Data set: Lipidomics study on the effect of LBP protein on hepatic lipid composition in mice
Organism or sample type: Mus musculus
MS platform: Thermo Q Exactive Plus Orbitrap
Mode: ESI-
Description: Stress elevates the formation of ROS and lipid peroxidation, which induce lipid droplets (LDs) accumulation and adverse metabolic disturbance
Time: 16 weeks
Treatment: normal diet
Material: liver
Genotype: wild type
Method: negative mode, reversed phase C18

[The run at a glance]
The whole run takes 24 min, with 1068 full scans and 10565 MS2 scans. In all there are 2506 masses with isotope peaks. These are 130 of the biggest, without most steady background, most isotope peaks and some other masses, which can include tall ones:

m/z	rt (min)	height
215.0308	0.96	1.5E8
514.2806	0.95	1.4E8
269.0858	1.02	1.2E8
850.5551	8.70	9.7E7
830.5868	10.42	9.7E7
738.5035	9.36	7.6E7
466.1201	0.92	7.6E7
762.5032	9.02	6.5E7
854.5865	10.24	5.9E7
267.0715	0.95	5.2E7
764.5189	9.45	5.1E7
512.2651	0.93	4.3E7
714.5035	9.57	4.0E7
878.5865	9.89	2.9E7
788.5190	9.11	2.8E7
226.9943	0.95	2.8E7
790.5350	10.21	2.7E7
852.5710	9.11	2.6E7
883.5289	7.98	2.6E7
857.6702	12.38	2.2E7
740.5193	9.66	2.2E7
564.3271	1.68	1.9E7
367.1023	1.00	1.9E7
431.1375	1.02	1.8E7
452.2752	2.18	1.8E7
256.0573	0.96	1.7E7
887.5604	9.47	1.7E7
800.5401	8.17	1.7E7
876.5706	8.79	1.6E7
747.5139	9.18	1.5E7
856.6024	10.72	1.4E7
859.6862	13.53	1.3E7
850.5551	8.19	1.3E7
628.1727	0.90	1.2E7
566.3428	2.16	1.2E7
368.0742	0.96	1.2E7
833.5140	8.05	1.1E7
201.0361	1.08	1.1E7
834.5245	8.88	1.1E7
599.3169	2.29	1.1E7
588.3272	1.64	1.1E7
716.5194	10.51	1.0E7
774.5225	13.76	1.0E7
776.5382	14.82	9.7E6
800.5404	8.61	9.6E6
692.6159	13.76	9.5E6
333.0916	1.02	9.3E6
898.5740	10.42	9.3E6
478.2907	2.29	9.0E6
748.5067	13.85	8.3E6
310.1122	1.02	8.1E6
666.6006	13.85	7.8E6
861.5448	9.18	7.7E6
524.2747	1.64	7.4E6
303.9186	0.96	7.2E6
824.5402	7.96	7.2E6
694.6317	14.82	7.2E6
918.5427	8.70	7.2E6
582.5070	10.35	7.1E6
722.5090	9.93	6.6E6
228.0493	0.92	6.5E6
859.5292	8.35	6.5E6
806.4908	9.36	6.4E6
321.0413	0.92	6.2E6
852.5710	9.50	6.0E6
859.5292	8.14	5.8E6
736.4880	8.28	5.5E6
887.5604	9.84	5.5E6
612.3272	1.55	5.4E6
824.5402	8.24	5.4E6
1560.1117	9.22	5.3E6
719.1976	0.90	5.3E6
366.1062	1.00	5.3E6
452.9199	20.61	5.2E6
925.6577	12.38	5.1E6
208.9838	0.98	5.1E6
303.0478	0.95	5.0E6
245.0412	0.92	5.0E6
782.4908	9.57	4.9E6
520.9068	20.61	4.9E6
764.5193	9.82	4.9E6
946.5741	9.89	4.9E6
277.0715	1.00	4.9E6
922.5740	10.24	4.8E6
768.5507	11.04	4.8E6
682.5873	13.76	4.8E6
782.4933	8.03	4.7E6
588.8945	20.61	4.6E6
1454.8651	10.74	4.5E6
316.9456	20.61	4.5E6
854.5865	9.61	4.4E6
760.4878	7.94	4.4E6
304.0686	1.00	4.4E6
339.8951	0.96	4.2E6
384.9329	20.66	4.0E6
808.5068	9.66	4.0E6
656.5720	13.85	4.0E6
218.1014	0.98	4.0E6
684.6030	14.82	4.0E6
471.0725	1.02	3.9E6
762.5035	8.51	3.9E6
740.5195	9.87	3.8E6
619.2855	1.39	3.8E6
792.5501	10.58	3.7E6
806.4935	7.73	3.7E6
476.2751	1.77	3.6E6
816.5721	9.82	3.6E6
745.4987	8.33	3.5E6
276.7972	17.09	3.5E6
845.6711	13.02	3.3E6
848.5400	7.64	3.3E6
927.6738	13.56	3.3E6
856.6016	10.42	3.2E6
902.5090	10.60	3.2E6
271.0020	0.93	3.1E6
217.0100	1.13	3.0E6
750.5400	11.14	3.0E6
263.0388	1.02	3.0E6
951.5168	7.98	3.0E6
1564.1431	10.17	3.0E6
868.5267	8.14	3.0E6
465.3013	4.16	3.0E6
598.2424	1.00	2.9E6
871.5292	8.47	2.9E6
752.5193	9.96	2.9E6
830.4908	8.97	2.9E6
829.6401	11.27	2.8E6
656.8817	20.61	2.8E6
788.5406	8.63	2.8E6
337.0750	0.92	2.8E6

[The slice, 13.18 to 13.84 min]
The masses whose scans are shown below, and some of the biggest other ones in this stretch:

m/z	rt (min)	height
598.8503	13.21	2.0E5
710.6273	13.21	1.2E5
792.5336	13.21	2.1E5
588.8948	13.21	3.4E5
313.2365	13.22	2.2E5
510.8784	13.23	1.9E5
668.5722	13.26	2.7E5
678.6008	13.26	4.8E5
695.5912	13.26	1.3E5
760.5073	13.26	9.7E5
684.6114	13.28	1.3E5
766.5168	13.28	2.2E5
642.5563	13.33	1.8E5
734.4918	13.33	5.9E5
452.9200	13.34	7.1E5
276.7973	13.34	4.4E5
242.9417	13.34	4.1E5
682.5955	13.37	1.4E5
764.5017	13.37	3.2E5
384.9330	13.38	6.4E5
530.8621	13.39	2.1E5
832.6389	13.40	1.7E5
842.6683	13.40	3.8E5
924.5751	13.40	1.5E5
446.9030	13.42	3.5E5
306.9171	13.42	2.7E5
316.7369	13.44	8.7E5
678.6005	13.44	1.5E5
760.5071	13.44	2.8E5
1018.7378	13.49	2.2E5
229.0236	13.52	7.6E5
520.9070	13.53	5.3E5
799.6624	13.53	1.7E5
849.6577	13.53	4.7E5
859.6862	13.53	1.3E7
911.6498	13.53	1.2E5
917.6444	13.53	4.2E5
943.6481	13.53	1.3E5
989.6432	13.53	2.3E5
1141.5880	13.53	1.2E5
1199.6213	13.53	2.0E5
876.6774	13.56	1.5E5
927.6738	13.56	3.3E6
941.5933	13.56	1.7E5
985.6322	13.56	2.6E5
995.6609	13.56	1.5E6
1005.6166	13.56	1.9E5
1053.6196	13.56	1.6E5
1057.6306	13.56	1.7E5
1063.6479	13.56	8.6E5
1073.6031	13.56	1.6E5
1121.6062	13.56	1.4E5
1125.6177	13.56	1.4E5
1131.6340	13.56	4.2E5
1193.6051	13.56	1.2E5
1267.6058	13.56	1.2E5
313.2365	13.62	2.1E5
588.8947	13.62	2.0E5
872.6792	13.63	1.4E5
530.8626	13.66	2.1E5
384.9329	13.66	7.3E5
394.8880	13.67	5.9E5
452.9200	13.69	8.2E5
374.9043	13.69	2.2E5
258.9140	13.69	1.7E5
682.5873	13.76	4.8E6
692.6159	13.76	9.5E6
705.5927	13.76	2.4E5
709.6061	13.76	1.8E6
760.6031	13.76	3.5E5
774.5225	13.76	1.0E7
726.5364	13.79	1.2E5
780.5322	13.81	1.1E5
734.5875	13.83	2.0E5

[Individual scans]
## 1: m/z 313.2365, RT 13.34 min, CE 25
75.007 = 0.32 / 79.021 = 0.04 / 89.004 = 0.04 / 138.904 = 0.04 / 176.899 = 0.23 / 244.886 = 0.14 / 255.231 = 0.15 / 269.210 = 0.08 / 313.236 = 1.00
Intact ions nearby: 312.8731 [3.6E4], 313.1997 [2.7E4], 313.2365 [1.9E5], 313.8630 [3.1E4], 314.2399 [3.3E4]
Ion formula probably C18H33O4-.

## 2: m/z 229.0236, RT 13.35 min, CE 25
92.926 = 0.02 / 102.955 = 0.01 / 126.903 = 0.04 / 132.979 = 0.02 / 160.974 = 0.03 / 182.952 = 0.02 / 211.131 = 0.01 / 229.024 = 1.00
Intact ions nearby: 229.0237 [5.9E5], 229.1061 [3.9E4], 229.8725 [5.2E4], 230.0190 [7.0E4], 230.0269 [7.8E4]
Reads as inorganic or metal-containing ion. (p = 0.80)

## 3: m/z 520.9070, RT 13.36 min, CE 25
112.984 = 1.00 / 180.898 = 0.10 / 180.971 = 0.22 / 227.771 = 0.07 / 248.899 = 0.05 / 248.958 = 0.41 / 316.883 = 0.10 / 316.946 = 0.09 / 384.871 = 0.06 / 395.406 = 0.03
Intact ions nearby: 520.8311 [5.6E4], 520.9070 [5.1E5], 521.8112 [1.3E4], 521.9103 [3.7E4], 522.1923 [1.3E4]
Reads as inorganic or metal-containing ion. (p = 0.80)

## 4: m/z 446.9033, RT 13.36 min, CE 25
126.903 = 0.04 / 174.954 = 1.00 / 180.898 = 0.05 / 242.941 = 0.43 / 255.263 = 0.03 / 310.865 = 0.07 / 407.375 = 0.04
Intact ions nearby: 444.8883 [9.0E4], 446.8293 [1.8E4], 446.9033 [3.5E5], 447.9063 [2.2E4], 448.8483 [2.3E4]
Reads as inorganic or metal-containing ion. (p = 0.80)

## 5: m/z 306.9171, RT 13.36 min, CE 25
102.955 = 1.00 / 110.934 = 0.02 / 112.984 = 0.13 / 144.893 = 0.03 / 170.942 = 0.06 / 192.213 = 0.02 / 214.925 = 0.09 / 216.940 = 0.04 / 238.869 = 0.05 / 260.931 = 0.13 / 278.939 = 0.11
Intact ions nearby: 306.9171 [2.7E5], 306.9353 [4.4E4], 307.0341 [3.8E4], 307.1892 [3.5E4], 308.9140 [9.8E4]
Reads as inorganic or metal-containing ion. (p = 0.80)

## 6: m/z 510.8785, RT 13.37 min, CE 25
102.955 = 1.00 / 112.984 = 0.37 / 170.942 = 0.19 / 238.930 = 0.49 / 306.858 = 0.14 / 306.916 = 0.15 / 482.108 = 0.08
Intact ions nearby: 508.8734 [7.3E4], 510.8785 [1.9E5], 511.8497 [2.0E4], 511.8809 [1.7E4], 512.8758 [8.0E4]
Reads as inorganic or metal-containing ion. (p = 0.80)

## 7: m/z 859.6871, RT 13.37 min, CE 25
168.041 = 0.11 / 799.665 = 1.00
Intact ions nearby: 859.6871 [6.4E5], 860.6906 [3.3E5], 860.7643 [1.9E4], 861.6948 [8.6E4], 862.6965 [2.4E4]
Fragments are those of a sphingomyelin. Mass fits SM 42:1;O2, C47H95N2O6P, as [M+HCOO]-. Sum composition; the individual chains are not resolved.
Fragment ions: 168.041 C4H11NO4P-; 799.665 C46H92N2O6P- loss of C2H4O2

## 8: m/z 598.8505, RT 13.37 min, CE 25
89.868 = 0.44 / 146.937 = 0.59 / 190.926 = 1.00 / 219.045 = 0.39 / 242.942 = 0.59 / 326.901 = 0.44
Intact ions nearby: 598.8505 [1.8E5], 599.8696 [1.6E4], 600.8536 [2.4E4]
Reads as inorganic or metal-containing ion. (p = 0.80)

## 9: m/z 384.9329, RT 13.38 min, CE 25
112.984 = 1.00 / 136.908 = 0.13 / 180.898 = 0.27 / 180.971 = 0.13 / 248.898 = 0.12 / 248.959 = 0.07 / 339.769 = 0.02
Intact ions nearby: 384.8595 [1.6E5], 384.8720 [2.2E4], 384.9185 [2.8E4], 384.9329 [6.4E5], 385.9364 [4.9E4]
Reads as inorganic or metal-containing ion. (p = 0.80)

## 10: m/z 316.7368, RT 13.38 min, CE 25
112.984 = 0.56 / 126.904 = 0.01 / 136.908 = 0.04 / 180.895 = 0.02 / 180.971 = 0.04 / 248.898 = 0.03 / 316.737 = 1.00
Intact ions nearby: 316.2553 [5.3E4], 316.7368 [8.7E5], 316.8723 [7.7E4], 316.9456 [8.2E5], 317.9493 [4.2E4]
Reads as inorganic or metal-containing ion. (p = 0.80) The spectrum may be mixed.

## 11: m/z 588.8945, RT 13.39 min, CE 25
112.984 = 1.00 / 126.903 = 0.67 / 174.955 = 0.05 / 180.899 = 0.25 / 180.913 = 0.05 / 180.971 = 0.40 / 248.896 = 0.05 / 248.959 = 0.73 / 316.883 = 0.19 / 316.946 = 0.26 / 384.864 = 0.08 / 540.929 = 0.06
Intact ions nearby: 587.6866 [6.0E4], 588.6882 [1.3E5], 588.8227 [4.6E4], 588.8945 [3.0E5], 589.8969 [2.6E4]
Reads as inorganic or metal-containing ion. (p = 0.80)

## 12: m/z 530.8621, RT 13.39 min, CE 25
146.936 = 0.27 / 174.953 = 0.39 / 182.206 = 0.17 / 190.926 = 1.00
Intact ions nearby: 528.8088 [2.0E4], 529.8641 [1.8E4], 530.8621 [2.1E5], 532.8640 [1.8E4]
Reads as inorganic or metal-containing ion. A better scan would help confirm this. (p = 0.78)

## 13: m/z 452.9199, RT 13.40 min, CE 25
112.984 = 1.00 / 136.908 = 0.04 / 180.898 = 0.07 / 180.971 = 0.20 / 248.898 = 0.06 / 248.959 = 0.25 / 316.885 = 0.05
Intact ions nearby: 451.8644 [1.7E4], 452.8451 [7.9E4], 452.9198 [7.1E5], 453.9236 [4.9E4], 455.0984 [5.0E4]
Reads as inorganic or metal-containing ion. (p = 0.80)

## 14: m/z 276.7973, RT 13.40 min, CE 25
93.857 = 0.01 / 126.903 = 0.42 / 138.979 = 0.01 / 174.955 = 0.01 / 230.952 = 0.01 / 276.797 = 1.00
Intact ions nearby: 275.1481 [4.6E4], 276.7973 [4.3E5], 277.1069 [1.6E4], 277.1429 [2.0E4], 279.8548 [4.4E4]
Reads as inorganic or metal-containing ion. (p = 0.65)

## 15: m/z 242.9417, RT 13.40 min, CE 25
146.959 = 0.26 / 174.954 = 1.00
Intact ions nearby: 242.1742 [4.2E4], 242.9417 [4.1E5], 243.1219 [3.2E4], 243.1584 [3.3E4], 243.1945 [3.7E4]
Reads as inorganic or metal-containing ion. A better scan would help confirm this. (p = 0.78)

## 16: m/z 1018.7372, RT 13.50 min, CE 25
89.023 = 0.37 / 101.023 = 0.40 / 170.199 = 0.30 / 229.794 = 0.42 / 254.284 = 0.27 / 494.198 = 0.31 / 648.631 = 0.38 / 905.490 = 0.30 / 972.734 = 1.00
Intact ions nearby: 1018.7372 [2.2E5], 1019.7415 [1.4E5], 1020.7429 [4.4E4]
The ion is C55H104NO15-. A better scan would help confirm this.

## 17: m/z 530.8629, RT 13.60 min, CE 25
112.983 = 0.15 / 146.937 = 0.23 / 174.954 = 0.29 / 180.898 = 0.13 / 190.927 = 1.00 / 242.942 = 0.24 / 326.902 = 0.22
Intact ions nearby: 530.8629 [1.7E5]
Reads as inorganic or metal-containing ion. (p = 0.80)

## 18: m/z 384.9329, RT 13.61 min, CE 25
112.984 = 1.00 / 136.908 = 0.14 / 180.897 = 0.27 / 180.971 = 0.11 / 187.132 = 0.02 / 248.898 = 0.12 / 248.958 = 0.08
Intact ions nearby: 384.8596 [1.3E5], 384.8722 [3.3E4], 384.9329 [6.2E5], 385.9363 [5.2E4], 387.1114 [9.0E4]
Reads as inorganic or metal-containing ion. (p = 0.80)

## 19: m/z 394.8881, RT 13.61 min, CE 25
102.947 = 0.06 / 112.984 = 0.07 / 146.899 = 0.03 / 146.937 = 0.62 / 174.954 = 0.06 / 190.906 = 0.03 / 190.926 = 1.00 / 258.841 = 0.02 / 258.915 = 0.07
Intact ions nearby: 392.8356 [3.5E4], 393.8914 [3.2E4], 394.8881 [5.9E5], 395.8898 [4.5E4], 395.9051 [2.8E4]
Reads as inorganic or metal-containing ion. (p = 0.80)

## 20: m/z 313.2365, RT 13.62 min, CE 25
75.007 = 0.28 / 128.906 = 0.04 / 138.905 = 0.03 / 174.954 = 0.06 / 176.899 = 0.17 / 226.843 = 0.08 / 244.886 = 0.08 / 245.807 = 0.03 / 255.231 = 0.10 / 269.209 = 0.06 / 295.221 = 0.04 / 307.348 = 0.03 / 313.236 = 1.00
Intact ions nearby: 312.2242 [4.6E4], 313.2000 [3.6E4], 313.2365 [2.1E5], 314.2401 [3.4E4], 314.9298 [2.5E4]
Ion formula probably C18H33O4-.

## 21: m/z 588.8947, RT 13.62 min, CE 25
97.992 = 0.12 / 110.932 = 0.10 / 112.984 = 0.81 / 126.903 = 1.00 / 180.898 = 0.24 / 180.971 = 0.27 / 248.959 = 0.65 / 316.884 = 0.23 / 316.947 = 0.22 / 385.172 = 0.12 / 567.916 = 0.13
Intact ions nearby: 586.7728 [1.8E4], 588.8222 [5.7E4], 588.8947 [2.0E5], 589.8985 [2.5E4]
Reads as inorganic or metal-containing ion. (p = 0.80)

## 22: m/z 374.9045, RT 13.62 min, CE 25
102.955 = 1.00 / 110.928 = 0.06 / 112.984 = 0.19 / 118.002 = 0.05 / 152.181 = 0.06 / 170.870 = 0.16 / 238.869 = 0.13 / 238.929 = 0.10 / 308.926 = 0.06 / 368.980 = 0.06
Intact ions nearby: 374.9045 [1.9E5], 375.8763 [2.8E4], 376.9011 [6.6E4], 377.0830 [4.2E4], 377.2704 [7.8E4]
Reads as salt cluster ion (C5H5O10ClNa5-). (p = 0.97)

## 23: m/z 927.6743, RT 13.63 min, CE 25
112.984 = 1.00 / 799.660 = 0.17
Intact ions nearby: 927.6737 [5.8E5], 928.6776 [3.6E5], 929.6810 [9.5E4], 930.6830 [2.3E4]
This mass peaks at the same time as that of scan 7, and together they fit one molecule, C47H95N2O6P, as [M+HCOO]- there and [M+HCOO+HCOONa]- here. That would make the ion C49H97N2NaO10P-.
Fragment ions: 112.984 C2H2NaO4-

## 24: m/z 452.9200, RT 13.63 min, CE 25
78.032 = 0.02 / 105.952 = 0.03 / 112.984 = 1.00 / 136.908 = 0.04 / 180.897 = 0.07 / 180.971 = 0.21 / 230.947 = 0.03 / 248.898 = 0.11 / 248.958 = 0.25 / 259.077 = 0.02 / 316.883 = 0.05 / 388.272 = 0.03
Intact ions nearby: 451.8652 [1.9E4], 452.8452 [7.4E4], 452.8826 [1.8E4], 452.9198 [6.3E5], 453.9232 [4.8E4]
Reads as inorganic or metal-containing ion. (p = 0.80)

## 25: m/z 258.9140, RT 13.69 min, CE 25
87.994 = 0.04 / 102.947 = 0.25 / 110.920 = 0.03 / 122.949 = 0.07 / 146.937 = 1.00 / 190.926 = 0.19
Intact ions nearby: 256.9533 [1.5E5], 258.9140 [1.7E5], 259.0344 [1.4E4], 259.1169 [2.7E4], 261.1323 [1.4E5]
Reads as inorganic or metal-containing ion. (p = 0.80)

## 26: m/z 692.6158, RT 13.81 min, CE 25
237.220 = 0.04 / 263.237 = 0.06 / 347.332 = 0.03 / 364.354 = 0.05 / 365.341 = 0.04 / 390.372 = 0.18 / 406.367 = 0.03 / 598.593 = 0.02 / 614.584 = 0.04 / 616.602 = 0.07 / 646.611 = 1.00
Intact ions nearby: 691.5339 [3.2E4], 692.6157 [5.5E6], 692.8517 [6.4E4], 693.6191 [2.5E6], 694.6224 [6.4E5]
The ion is C43H82NO5-. (p = 1.00). Class: Sphingolipids.
Fragment ions: 237.220 C16H29O-; 263.237 C18H31O-; 365.341 C24H45O2-; 390.372 C26H48NO-; 646.611 C42H80NO3- loss of CH2O2

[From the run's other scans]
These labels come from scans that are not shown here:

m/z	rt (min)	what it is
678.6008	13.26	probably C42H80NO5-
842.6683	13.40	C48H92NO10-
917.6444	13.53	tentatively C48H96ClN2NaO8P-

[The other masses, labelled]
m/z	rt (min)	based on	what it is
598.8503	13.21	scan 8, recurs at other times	probably an inorganic or metal-containing ion (perhaps background, or a peak's tail)
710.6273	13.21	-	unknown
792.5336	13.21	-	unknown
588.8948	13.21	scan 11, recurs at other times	probably an inorganic or metal-containing ion (perhaps background, or a peak's tail)
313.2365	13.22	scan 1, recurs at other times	tentatively C18H33O4- (perhaps background, or a peak's tail)
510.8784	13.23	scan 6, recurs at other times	probably an inorganic or metal-containing ion (perhaps background, or a peak's tail)
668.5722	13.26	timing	probably [M+Cl]- of the molecule that gives 678.6008 (C41H79NO3)
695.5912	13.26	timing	probably [M+NO3]- of the molecule that gives 678.6008 (C41H79NO3)
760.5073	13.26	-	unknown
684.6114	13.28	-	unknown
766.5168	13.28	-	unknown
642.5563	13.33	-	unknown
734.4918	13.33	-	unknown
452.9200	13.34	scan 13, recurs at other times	probably an inorganic or metal-containing ion (perhaps background, or a peak's tail)
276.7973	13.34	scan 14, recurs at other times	probably an inorganic or metal-containing ion (perhaps background, or a peak's tail)
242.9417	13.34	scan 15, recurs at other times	probably an inorganic or metal-containing ion (perhaps background, or a peak's tail)
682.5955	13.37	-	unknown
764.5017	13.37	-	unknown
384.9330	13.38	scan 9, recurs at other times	probably an inorganic or metal-containing ion (perhaps background, or a peak's tail)
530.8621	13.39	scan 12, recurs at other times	probably an inorganic or metal-containing ion (perhaps background, or a peak's tail)
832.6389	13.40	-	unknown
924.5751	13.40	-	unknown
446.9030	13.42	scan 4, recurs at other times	probably an inorganic or metal-containing ion (perhaps background, or a peak's tail)
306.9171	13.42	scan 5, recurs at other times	probably an inorganic or metal-containing ion (perhaps background, or a peak's tail)
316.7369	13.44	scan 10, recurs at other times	probably an inorganic or metal-containing ion (perhaps background, or a peak's tail)
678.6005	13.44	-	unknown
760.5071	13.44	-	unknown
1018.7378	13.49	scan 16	probably C55H104NO15-
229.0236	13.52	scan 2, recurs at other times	probably an inorganic or metal-containing ion (perhaps background, or a peak's tail)
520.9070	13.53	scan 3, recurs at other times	probably an inorganic or metal-containing ion (perhaps background, or a peak's tail)
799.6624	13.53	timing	probably an in-source fragment of the molecule that gives 859.6862 (SM 42:1;O2)
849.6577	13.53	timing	probably [M+Cl]- of the molecule that gives 859.6862 (SM 42:1;O2)
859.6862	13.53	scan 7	SM 42:1;O2, C47H95N2O6P [M+HCOO]-
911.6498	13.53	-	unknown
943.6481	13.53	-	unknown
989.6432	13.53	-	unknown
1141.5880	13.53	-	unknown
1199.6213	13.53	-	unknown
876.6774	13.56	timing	probably [M+NO3]- of the molecule that gives 859.6862 (SM 42:1;O2)
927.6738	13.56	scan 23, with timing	probably [M+HCOO+HCOONa]- of the molecule that gives 859.6862 (SM 42:1;O2)
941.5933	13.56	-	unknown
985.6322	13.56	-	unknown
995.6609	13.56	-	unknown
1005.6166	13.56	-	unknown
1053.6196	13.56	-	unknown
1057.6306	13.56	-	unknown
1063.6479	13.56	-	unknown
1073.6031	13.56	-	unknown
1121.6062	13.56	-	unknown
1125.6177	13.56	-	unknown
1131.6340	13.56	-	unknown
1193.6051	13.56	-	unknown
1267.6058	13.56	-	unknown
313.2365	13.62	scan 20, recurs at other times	tentatively C18H33O4- (perhaps background, or a peak's tail)
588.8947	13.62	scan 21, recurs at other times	probably an inorganic or metal-containing ion (perhaps background, or a peak's tail)
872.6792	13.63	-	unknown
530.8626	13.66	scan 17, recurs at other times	probably an inorganic or metal-containing ion (perhaps background, or a peak's tail)
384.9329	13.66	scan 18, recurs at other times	probably an inorganic or metal-containing ion (perhaps background, or a peak's tail)
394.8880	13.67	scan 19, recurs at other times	probably an inorganic or metal-containing ion (perhaps background, or a peak's tail)
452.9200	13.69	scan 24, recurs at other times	probably an inorganic or metal-containing ion (perhaps background, or a peak's tail)
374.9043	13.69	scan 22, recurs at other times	probably a salt cluster ion (perhaps background, or a peak's tail)
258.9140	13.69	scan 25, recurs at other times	probably an inorganic or metal-containing ion (perhaps background, or a peak's tail)
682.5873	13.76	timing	probably [M+Cl]- of the molecule that gives 692.6159 (C42H81NO3)
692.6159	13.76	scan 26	C43H82NO5-, which with 682.5873, 709.6061 and 760.6031 fits [M+HCOO]- of C42H81NO3
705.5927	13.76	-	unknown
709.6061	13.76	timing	probably [M+NO3]- of the molecule that gives 692.6159 (C42H81NO3)
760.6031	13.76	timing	probably [M+HCOO+HCOONa]- of the molecule that gives 692.6159 (C42H81NO3)
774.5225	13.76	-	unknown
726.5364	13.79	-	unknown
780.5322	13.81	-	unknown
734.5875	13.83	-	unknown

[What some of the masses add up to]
- At 13.26 min, 3 masses probably come from one molecule, C41H79NO3: 678.6008 [M+HCOO]-, 668.5722 [M+Cl]- and 695.5912 [M+NO3]-.
- At 13.53 min, 5 masses probably come from one molecule, SM 42:1;O2 (C47H95N2O6P): 859.6862 [M+HCOO]-, 849.6577 [M+Cl]-, 876.6774 [M+NO3]-, 927.6738 [M+HCOO+HCOONa]- and 799.6624 fragment.
- At 13.76 min, 4 masses probably come from one molecule, C42H81NO3: 692.6159 [M+HCOO]-, 682.5873 [M+Cl]-, 709.6061 [M+NO3]- and 760.6031 [M+HCOO+HCOONa]-.